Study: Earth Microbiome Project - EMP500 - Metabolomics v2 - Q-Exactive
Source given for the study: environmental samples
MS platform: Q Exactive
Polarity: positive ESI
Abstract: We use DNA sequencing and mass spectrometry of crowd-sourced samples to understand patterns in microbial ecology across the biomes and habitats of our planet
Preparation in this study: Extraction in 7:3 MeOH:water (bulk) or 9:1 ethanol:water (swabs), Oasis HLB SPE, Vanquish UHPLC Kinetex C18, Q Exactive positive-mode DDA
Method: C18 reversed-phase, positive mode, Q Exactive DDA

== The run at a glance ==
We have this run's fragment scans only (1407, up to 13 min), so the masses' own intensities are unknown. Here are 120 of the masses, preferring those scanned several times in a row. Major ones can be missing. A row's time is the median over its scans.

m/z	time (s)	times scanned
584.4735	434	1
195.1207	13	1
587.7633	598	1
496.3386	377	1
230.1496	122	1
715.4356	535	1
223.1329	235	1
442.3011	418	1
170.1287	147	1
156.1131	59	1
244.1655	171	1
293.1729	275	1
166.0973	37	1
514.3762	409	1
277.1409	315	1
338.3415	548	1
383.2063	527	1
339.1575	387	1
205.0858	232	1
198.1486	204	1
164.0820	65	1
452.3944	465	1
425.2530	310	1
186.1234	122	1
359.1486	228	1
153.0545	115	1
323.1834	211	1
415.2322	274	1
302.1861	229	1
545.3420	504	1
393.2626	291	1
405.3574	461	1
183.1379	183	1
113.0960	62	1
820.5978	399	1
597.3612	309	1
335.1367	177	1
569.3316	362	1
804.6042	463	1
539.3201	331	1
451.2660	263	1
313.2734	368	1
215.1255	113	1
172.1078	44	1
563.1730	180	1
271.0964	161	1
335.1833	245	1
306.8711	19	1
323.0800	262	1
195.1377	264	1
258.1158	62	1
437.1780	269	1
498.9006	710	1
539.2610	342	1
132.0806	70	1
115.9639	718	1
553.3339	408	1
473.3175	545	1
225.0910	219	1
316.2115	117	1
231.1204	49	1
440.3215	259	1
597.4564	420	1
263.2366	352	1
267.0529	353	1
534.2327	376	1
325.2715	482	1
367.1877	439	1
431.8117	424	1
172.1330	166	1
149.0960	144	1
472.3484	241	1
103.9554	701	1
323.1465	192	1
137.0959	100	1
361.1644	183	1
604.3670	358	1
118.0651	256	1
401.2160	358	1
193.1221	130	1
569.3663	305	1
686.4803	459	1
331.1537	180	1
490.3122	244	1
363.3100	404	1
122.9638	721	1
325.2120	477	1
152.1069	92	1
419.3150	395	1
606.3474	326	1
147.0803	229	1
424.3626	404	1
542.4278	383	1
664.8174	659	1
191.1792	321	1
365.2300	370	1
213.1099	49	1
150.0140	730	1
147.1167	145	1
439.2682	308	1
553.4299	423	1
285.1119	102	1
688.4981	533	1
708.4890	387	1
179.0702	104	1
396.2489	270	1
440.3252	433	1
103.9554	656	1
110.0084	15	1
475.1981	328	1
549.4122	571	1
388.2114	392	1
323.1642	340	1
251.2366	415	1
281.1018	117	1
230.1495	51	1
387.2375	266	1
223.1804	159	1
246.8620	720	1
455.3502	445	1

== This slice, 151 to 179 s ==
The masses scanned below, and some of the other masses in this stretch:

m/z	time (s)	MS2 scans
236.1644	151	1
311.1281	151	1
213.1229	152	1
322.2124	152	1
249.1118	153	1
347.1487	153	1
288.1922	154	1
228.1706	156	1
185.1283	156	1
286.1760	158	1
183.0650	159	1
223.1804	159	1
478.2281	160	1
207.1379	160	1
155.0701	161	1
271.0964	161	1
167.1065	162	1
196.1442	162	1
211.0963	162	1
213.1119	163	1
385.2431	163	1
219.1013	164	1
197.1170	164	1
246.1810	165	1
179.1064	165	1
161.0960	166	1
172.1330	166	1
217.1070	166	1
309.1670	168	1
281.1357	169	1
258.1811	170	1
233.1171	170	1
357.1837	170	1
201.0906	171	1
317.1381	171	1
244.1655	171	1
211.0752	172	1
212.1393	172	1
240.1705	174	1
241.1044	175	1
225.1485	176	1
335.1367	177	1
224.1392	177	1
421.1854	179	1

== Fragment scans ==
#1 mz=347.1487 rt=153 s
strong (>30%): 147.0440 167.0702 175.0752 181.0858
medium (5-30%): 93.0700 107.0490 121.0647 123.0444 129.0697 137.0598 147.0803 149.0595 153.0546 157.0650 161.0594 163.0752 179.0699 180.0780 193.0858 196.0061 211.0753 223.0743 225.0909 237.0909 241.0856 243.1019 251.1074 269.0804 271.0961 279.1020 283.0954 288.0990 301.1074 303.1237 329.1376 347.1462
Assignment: Composition C19H23O6+; not identified further.
Assigned peaks:
  93.0700 C7H9+
  107.0490 C7H7O+
  121.0647 C8H9O+
  123.0444 C7H7O2+
  129.0697 C10H9+
  137.0598 C8H9O2+
  147.0440 C9H7O2+
  147.0803 C10H11O+
  149.0595 C9H9O2+
  153.0546 C8H9O3+
  157.0650 C11H9O+
  161.0594 C10H9O2+
  163.0752 C10H11O2+
  167.0702 C9H11O3+
  175.0752 C11H11O2+
  179.0699 C10H11O3+
  181.0858 C10H13O3+
  193.0858 C11H13O3+
  211.0753 C14H11O2+
  225.0909 C15H13O2+
  237.0909 C16H13O2+
  241.0856 C15H13O3+
  243.1019 C15H15O3+
  251.1074 C17H15O2+
  269.0804 C16H13O4+
  271.0961 C16H15O4+ (C3H8O2 lost)
  279.1020 C18H15O3+
  283.0954 C17H15O4+
  301.1074 C17H17O5+ (C2H6O lost)
  329.1376 C19H21O5+ (H2O lost)
  347.1462 C19H23O6+ precursor

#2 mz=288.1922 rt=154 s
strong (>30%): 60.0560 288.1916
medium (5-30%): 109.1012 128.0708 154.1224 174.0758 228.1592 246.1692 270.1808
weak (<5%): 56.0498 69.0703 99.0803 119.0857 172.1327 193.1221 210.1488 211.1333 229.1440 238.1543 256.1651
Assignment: Tentative composition C13H26N3O4+. A better scan would help confirm this.
Assigned peaks:
  109.1012 C8H13+
  128.0708 C6H10NO2+
  154.1224 C9H16NO+
  172.1327 C9H18NO2+
  174.0758 C7H12NO4+
  228.1592 C12H22NO3+ (CH4N2O lost)
  246.1692 C12H24NO4+ (CH2N2 lost)
  270.1808 C13H24N3O3+ (H2O lost)
  288.1916 C13H26N3O4+ precursor

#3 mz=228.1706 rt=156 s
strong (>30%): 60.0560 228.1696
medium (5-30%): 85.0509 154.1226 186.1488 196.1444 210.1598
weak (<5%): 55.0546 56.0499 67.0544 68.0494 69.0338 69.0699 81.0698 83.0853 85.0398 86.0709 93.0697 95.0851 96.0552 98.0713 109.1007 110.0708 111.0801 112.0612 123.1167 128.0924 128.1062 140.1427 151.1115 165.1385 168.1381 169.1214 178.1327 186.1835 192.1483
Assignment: Ion C11H22N3O2+, likely [M+H]+ of C11H21N3O2; structure open.
Assigned peaks:
  55.0546 C4H7+
  56.0499 C3H6N+
  69.0338 C4H5O+
  81.0698 C6H9+
  83.0853 C6H11+
  85.0398 C3H5N2O+
  86.0709 C3H8N3+
  95.0851 C7H11+
  96.0552 C4H6N3+
  109.1007 C8H13+
  111.0801 C7H11O+
  128.1062 C7H14NO+
  140.1427 C9H18N+ (C2H4N2O2 lost)
  151.1115 C10H15O+ (CH7N3O lost)
  154.1226 C9H16NO+ (C2H6N2O lost)
  165.1385 C10H17N2+ (CH5NO2 lost)
  168.1381 C10H18NO+ (CH4N2O lost)
  169.1214 C10H17O2+ (CH5N3 lost)
  186.1488 C10H20NO2+ (CH2N2 lost)
  196.1444 C10H18N3O+ (CH4O lost)
  210.1598 C11H20N3O+ (H2O lost)
  228.1696 C11H22N3O2+ precursor

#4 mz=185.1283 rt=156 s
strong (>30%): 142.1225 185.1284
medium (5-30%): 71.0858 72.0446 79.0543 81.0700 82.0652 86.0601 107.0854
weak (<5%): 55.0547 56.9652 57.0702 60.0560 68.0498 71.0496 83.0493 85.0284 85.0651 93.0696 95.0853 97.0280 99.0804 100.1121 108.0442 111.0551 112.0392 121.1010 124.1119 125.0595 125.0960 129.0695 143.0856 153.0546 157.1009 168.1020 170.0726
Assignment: Composition C9H17N2O2+; not identified further.
Assigned peaks:
  57.0702 C4H9+
  68.0498 C4H6N+
  71.0858 C5H11+
  72.0446 C3H6NO+
  79.0543 C6H7+
  81.0700 C6H9+
  82.0652 C5H8N+
  83.0493 C5H7O+
  86.0601 C4H8NO+ (C5H9NO lost)
  99.0804 C6H11O+ (C3H6N2O lost)
  100.1121 C6H14N+ (C3H3NO2 lost)
  107.0854 C8H11+ (CH6N2O2 lost)
  111.0551 C5H7N2O+ (C4H10O lost)
  112.0392 C5H6NO2+ (C4H11N lost)
  124.1119 C8H14N+ (CH3NO2 lost)
  125.0960 C8H13O+ (CH4N2O lost)
  142.1225 C8H16NO+ (HNCO lost)
  168.1020 C9H14NO2+ (NH3 lost)
  185.1284 C9H17N2O2+ precursor

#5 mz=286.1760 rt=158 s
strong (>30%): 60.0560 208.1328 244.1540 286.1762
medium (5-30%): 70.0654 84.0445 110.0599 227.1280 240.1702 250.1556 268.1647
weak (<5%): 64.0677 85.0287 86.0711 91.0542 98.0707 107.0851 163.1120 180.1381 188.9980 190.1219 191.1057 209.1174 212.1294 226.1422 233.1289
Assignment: Composition C13H24N3O4+; not identified further.
Assigned peaks:
  70.0654 C4H8N+
  84.0445 C4H6NO+
  85.0287 C4H5O2+
  86.0711 C3H8N3+
  91.0542 C7H7+
  98.0707 C4H8N3+
  107.0851 C8H11+
  110.0599 C6H8NO+
  163.1120 C11H15O+
  180.1381 C11H18NO+
  190.1219 C12H16NO+
  191.1057 C12H15O2+
  208.1328 C12H18NO2+ (CH6N2O2 lost)
  209.1174 C12H17O3+ (CH7N3O lost)
  227.1280 C12H19O4+ (CH5N3 lost)
  233.1289 C13H17N2O2+ (2 H2O + NH3 lost)
  240.1702 C12H22N3O2+ (CH2O2 lost)
  244.1540 C12H22NO4+ (CH2N2 lost)
  250.1556 C13H20N3O2+ (2 H2O lost)
  268.1647 C13H22N3O3+ (H2O lost)
  286.1762 C13H24N3O4+ precursor

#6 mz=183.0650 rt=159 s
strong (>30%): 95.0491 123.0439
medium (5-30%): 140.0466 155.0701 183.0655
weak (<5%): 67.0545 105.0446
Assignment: Syringaldehyde, C9H10O4, [M+H]+, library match (level 2). SMILES COc1cc(C=O)cc(OC)c1O. Compound class: Phenols.
Assigned peaks:
  67.0545 C5H7+
  95.0491 C6H7O+ (C3H4O3 lost)
  123.0439 C7H7O2+ (C2H4O2 lost)
  140.0466 C7H8O3+•
  155.0701 C8H11O3+ (CO lost)
  183.0655 C9H11O4+ precursor

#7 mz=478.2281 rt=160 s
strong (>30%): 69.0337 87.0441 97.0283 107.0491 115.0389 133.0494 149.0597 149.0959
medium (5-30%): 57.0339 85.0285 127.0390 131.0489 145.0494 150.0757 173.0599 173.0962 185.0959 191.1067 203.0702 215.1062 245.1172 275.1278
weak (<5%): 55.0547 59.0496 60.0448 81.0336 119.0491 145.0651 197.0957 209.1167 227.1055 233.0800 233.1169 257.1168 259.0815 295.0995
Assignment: [M+NH4]+ of C21H32O11; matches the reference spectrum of C1(O)C(OCC2OC(OC(C)CCc3ccc(O)cc3)C(O)C(O)C2O)OCC1(O)CO. Stereochemistry is not determined. Belongs to Lipids and lipid-like molecules / Fatty Acyls.
Assigned peaks:
  55.0547 C4H7+
  57.0339 C3H5O+
  59.0496 C3H7O+
  60.0448 C2H6NO+
  69.0337 C4H5O+
  81.0336 C5H5O+
  85.0285 C4H5O2+
  87.0441 C4H7O2+
  97.0283 C5H5O2+
  107.0491 C7H7O+
  115.0389 C5H7O3+
  119.0491 C8H7O+
  127.0390 C6H7O3+
  131.0489 C9H7O+
  133.0494 C5H9O4+
  145.0494 C6H9O4+
  149.0597 C9H9O2+
  149.0959 C10H13O+
  150.0757 C5H12NO4+
  173.0599 C11H9O2+
  173.0962 C12H13O+
  185.0959 C13H13O+
  191.1067 C12H15O2+
  197.0957 C14H13O+
  203.0702 C12H11O3+
  215.1062 C14H15O2+
  227.1055 C15H15O2+
  233.0800 C13H13O4+
  233.1169 C14H17O3+
  245.1172 C15H17O3+

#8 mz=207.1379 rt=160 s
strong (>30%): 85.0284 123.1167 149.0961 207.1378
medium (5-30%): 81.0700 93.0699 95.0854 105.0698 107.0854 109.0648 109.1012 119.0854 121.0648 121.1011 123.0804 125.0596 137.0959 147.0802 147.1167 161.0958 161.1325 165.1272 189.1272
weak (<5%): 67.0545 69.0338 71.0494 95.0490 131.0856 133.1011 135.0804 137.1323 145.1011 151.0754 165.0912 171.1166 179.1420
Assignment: Composition C13H19O2+; not identified further.
Assigned peaks:
  67.0545 C5H7+
  69.0338 C4H5O+
  71.0494 C4H7O+
  81.0700 C6H9+
  85.0284 C4H5O2+
  93.0699 C7H9+
  95.0490 C6H7O+
  95.0854 C7H11+
  105.0698 C8H9+
  107.0854 C8H11+
  109.0648 C7H9O+ (C6H10O lost)
  109.1012 C8H13+ (C5H6O2 lost)
  119.0854 C9H11+ (C4H8O2 lost)
  121.0648 C8H9O+ (C5H10O lost)
  121.1011 C9H13+ (C4H6O2 lost)
  123.0804 C8H11O+ (C5H8O lost)
  123.1167 C9H15+ (C4H4O2 lost)
  125.0596 C7H9O2+ (C6H10 lost)
  131.0856 C10H11+ (C3H8O2 lost)
  133.1011 C10H13+ (C3H6O2 lost)
  135.0804 C9H11O+ (C4H8O lost)
  137.0959 C9H13O+ (C4H6O lost)
  137.1323 C10H17+ (C3H2O2 lost)
  145.1011 C11H13+ (C2H6O2 lost)
  147.0802 C10H11O+ (C3H8O lost)
  147.1167 C11H15+ (C2H4O2 lost)
  149.0961 C10H13O+ (C3H6O lost)
  151.0754 C9H11O2+ (C4H8 lost)
  161.0958 C11H13O+ (C2H6O lost)
  161.1325 C12H17+ (CH2O2 lost)
  165.0912 C10H13O2+ (C3H6 lost)
  165.1272 C11H17O+ (C2H2O lost)
  171.1166 C13H15+ (2 H2O lost)
  179.1420 C12H19O+ (CO lost)
  189.1272 C13H17O+ (H2O lost)
  207.1378 C13H19O2+ precursor

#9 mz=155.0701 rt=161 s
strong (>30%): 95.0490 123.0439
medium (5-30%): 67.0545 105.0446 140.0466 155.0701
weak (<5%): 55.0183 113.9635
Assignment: Composition C8H11O3+; not identified further. Possibly formed in the source.
Assigned peaks:
  67.0545 C5H7+ (C3H4O3 lost)
  95.0490 C6H7O+ (C2H4O2 lost)
  123.0439 C7H7O2+ (CH4O lost)
  140.0466 C7H8O3+•
  155.0701 C8H11O3+ precursor

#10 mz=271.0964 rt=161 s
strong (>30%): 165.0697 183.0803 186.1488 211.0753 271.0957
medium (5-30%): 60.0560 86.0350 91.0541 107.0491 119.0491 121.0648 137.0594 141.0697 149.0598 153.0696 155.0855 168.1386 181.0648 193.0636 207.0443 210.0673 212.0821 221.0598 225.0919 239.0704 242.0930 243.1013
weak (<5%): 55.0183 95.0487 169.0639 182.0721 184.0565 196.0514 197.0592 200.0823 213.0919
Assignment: Ion C16H15O4+, likely [M+H]+ of C16H14O4; structure open. Class: Stilbenes.
Assigned peaks:
  55.0183 C3H3O+
  91.0541 C7H7+
  95.0487 C6H7O+
  107.0491 C7H7O+
  119.0491 C8H7O+
  121.0648 C8H9O+
  137.0594 C8H9O2+
  141.0697 C11H9+
  149.0598 C9H9O2+
  153.0696 C12H9+
  155.0855 C12H11+
  165.0697 C13H9+
  169.0639 C12H9O+
  181.0648 C13H9O+ (C3H6O3 lost)
  183.0803 C13H11O+ (C3H4O3 lost)
  197.0592 C13H9O2+ (C3H6O2 lost)
  211.0753 C14H11O2+ (C2H4O2 lost)
  221.0598 C15H9O2+
  239.0704 C15H11O3+ (CH4O lost)
  242.0930 C15H14O3+•
  243.1013 C15H15O3+ (CO lost)
  271.0957 C16H15O4+ precursor
Chance of each structure for C16H14O4 [M+H]+:
  COc1cc(C=Cc2ccc(O)c(C=O)c2)ccc1O: 0.12
  COc1cc(C=Cc2ccc(O)cc2)cc(C=O)c1O (in silico): 0.05
  something else: 0.83

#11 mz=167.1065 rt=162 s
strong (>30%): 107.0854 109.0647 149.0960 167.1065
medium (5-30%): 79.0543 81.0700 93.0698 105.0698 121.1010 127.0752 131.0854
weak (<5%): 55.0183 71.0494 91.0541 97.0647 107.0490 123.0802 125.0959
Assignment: Composition C10H15O2+; not identified further.
Assigned peaks:
  71.0494 C4H7O+ (C6H8O lost)
  79.0543 C6H7+ (C4H8O2 lost)
  81.0700 C6H9+ (C4H6O2 lost)
  93.0698 C7H9+ (C3H6O2 lost)
  97.0647 C6H9O+ (C4H6O lost)
  105.0698 C8H9+ (C2H6O2 lost)
  107.0854 C8H11+ (C2H4O2 lost)
  109.0647 C7H9O+ (C3H6O lost)
  121.1010 C9H13+ (CH2O2 lost)
  127.0752 C7H11O2+ (C3H4 lost)
  131.0854 C10H11+ (2 H2O lost)
  149.0960 C10H13O+ (H2O lost)
  167.1065 C10H15O2+ precursor

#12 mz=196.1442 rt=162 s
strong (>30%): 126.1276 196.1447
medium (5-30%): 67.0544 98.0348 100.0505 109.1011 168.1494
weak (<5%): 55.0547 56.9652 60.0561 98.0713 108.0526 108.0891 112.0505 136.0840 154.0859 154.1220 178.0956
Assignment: Ion C10H18N3O+, likely [M+H]+ of C10H17N3O; structure open.
Assigned peaks:
  67.0544 C5H7+
  98.0348 C3H4N3O+ (C7H14 lost)
  98.0713 C4H8N3+ (C6H10O lost)
  100.0505 C3H6N3O+ (C7H12 lost)
  109.1011 C8H13+ (C2H5N3O lost)
  112.0505 C4H6N3O+ (C6H12 lost)
  126.1276 C8H16N+ (C2H2N2O lost)
  154.1220 C9H16NO+ (CH2N2 lost)
  168.1494 C9H18N3+ (CO lost)
  196.1447 C10H18N3O+ precursor

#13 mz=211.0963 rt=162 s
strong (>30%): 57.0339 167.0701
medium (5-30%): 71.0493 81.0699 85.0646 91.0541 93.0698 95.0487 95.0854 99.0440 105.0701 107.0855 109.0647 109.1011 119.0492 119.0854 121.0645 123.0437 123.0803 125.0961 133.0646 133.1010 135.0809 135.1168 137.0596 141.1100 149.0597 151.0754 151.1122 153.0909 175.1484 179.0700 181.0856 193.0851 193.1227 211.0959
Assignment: Composition C11H15O4+; not identified further.
Assigned peaks:
  57.0339 C3H5O+
  71.0493 C4H7O+
  81.0699 C6H9+
  85.0646 C5H9O+
  91.0541 C7H7+
  93.0698 C7H9+
  95.0487 C6H7O+
  95.0854 C7H11+
  99.0440 C5H7O2+
  105.0701 C8H9+
  107.0855 C8H11+
  109.0647 C7H9O+
  109.1011 C8H13+
  119.0492 C8H7O+ (C3H8O3 lost)
  119.0854 C9H11+ (C2H4O4 lost)
  121.0645 C8H9O+ (C3H6O3 lost)
  123.0437 C7H7O2+ (C4H8O2 lost)
  123.0803 C8H11O+ (C3H4O3 lost)
  125.0961 C8H13O+ (C3H2O3 lost)
  133.0646 C9H9O+ (C2H6O3 lost)
  133.1010 C10H13+ (CH2O4 lost)
  135.0809 C9H11O+ (C2H4O3 lost)
  137.0596 C8H9O2+ (C3H6O2 lost)
  149.0597 C9H9O2+ (C2H6O2 lost)
  151.0754 C9H11O2+ (C2H4O2 lost)
  153.0909 C9H13O2+ (C2H2O2 lost)
  167.0701 C9H11O3+ (C2H4O lost)
  179.0700 C10H11O3+ (CH4O lost)
  181.0856 C10H13O3+ (CH2O lost)
  193.0851 C11H13O3+ (H2O lost)
  211.0959 C11H15O4+ precursor

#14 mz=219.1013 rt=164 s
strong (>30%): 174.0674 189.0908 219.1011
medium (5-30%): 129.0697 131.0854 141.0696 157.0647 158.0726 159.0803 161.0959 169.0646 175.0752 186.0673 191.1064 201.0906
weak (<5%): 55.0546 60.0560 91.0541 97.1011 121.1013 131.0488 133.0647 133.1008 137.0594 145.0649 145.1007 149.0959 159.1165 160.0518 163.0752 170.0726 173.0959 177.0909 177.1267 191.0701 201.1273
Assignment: Composition C13H15O3+; not identified further.
Assigned peaks:
  91.0541 C7H7+
  129.0697 C10H9+ (C3H6O3 lost)
  131.0854 C10H11+ (C3H4O3 lost)
  141.0696 C11H9+ (C2H6O3 lost)
  149.0959 C10H13O+ (C3H2O2 lost)
  157.0647 C11H9O+ (C2H6O2 lost)
  159.0803 C11H11O+ (C2H4O2 lost)
  161.0959 C11H13O+ (C2H2O2 lost)
  169.0646 C12H9O+
  173.0959 C12H13O+ (CH2O2 lost)
  174.0674 C11H10O2+•
  175.0752 C11H11O2+ (C2H4O lost)
  177.0909 C11H13O2+ (C2H2O lost)
  186.0673 C12H10O2+•
  189.0908 C12H13O2+ (CH2O lost)
  191.1064 C12H15O2+ (CO lost)
  201.0906 C13H13O2+ (H2O lost)
  219.1011 C13H15O3+ precursor

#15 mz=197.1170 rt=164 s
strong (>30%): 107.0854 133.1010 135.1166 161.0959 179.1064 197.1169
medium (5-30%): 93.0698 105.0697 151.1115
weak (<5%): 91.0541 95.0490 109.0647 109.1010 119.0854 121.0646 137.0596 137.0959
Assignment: Neutral formula C11H16O3 ([M+H]+); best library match Loliolide, SMILES O=C1C=C2C(C)(C)CC(O)CC2(C)O1. Class: Organoheterocyclic compounds > Benzofurans.
Assigned peaks:
  91.0541 C7H7+
  93.0698 C7H9+
  95.0490 C6H7O+
  105.0697 C8H9+ (C3H8O3 lost)
  107.0854 C8H11+ (C3H6O3 lost)
  109.0647 C7H9O+ (C4H8O2 lost)
  109.1010 C8H13+ (C3H4O3 lost)
  119.0854 C9H11+ (C2H6O3 lost)
  121.0646 C8H9O+ (C3H8O2 lost)
  133.1010 C10H13+ (CH2O2 + H2O lost)
  135.1166 C10H15+ (CH2O3 lost)
  137.0596 C8H9O2+ (C3H8O lost)
  137.0959 C9H13O+ (C2H4O2 lost)
  151.1115 C10H15O+ (CH2O2 lost)
  161.0959 C11H13O+ (2 H2O lost)
  179.1064 C11H15O2+ (H2O lost)
  197.1169 C11H17O3+ precursor

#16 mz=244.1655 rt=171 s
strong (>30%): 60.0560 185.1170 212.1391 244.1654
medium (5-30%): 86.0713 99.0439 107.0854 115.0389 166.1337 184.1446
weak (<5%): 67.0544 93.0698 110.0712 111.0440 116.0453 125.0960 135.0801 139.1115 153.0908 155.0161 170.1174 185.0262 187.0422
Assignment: Ion C11H22N3O3+, likely [M+H]+ of C11H21N3O3; structure open.
Assigned peaks:
  86.0713 C3H8N3+
  99.0439 C5H7O2+
  107.0854 C8H11+
  111.0440 C6H7O2+
  115.0389 C5H7O3+
  116.0453 C3H6N3O2+
  125.0960 C8H13O+
  166.1337 C9H16N3+ (C2H6O3 lost)
  170.1174 C9H16NO2+ (C2H6N2O lost)
  184.1446 C9H18N3O+ (C2H4O2 lost)
  185.1170 C10H17O3+ (CH5N3 lost)
  212.1391 C10H18N3O2+ (CH4O lost)
  244.1654 C11H22N3O3+ precursor

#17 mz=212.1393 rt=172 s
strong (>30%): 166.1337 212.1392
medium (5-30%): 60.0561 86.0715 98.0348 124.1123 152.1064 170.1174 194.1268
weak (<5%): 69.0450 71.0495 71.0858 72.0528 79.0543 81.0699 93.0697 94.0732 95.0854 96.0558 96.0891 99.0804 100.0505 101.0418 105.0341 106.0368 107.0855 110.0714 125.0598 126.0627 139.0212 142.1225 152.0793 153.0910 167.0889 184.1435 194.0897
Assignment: Composition C10H18N3O2+; not identified further. Class: Carboxylic acids and derivatives.
Assigned peaks:
  69.0450 C3H5N2+
  86.0715 C3H8N3+
  95.0854 C7H11+
  96.0558 C4H6N3+
  98.0348 C3H4N3O+
  99.0804 C6H11O+
  124.1123 C8H14N+ (C2H4N2O2 lost)
  125.0598 C7H9O2+ (C3H9N3 lost)
  152.1064 C9H14NO+ (CH4N2O lost)
  166.1337 C9H16N3+ (CH2O2 lost)
  170.1174 C9H16NO2+ (CH2N2 lost)
  212.1392 C10H18N3O2+ precursor

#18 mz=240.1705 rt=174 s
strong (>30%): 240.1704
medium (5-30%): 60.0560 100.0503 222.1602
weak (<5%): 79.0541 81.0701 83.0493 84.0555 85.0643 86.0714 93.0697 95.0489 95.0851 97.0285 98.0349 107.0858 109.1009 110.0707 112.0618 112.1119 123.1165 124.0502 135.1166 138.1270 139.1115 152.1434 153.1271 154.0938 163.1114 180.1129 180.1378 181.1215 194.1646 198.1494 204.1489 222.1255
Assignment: Ion C12H22N3O2+, likely [M+H]+ of C12H21N3O2; structure open.
Assigned peaks:
  79.0541 C6H7+
  81.0701 C6H9+
  83.0493 C5H7O+
  84.0555 C3H6N3+
  85.0643 C5H9O+
  86.0714 C3H8N3+
  93.0697 C7H9+
  95.0489 C6H7O+
  95.0851 C7H11+
  97.0285 C5H5O2+
  98.0349 C3H4N3O+
  100.0503 C3H6N3O+
  107.0858 C8H11+
  109.1009 C8H13+
  110.0707 C5H8N3+
  112.1119 C7H14N+
  123.1165 C9H15+
  124.0502 C5H6N3O+
  135.1166 C10H15+
  138.1270 C9H16N+
  139.1115 C9H15O+
  152.1434 C10H18N+ (C2H4N2O2 lost)
  153.1271 C10H17O+ (C2H5N3O lost)
  163.1114 C11H15O+ (CH7N3O lost)
  180.1129 C9H14N3O+ (C3H8O lost)
  180.1378 C11H18NO+ (CH4N2O lost)
  181.1215 C11H17O2+ (CH5N3 lost)
  194.1646 C11H20N3+ (CH2O2 lost)
  198.1494 C11H20NO2+ (CH2N2 lost)
  204.1489 C12H18N3+ (2 H2O lost)
  222.1602 C12H20N3O+ (H2O lost)
  240.1704 C12H22N3O2+ precursor
Chance of each structure for C12H21N3O2 [M+H]+:
  CC(C)C=CCCC(C(=O)O)C1CN=C(N)N1: 0.20
  something else: 0.80

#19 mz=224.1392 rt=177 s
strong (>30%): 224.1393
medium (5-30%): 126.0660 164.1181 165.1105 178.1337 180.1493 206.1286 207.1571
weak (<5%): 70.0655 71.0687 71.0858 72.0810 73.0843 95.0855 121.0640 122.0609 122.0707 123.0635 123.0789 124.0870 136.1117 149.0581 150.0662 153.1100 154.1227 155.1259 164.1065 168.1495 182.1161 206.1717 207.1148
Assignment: Ion C11H18N3O2+, likely [M+H]+ of C11H17N3O2; structure open.
Assigned peaks:
  70.0655 C4H8N+
  72.0810 C4H10N+
  122.0609 C7H8NO+
  122.0707 C6H8N3+
  124.0870 C6H10N3+
  126.0660 C5H8N3O+ (C6H10O lost)
  136.1117 C9H14N+ (C2H4N2O2 lost)
  149.0581 C7H7N3O+•
  150.0662 C7H8N3O+ (C4H10O lost)
  164.1065 C10H14NO+ (CH4N2O lost)
  164.1181 C9H14N3+ (C2H4O2 lost)
  168.1495 C9H18N3+ (C2O2 lost)
  178.1337 C10H16N3+ (CH2O2 lost)
  180.1493 C10H18N3+ (CO2 lost)
  206.1286 C11H16N3O+ (H2O lost)
  224.1393 C11H18N3O2+ precursor

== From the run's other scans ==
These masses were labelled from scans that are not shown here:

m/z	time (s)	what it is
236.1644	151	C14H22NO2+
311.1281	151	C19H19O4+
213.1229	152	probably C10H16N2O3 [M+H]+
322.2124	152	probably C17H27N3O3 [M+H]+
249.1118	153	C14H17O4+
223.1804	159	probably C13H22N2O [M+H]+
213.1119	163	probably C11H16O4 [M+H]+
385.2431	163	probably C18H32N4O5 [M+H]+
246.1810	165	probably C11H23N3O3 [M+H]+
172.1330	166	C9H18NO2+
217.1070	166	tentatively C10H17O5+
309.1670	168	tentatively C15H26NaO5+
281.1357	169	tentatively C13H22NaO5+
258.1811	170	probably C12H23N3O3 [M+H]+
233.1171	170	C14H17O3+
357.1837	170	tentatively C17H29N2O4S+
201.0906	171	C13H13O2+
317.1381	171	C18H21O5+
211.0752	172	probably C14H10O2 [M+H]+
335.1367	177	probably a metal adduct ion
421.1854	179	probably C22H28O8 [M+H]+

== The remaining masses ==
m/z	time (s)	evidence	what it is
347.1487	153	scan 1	C19H23O6+
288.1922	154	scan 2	tentatively C13H26N3O4+
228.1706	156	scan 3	probably C11H21N3O2 [M+H]+
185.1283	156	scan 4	C9H17N2O2+
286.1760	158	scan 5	C13H24N3O4+
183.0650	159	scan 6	putatively Syringaldehyde, C9H10O4 [M+H]+
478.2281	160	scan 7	putatively CC(CCc1ccc(O)cc1)OC1OC(COC2OCC(O)(CO)C2O)C(O)C(O)C1O or an isomer, C21H32O11 [M+NH4]+
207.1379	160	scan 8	C13H19O2+
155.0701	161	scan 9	C8H11O3+
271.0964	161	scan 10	probably C16H14O4 [M+H]+
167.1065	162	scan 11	C10H15O2+
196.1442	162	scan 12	probably C10H17N3O [M+H]+
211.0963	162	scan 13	C11H15O4+
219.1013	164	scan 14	C13H15O3+
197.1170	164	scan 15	putatively Loliolide, C11H16O3 [M+H]+
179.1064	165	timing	probably [M+H-H2O]+ of the molecule that gives 197.1170 (putatively Loliolide)
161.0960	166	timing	probably [M+H-2H2O]+ of the molecule that gives 197.1170 (putatively Loliolide)
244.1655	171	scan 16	probably C11H21N3O3 [M+H]+
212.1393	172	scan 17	C10H18N3O2+
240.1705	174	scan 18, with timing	probably [M+H-H2O]+ of the molecule that gives 258.1811 (C12H23N3O3)
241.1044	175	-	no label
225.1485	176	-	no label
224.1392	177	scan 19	probably C11H17N3O2 [M+H]+

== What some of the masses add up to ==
- At 164 s, 3 masses probably come from one molecule, putatively Loliolide (C11H16O3): 197.1170 [M+H]+, 179.1064 [M+H-H2O]+ and 161.0960 [M+H-2H2O]+.
- At 170 s, 2 masses probably come from one molecule, C12H23N3O3: 258.1811 [M+H]+ and 240.1705 [M+H-H2O]+.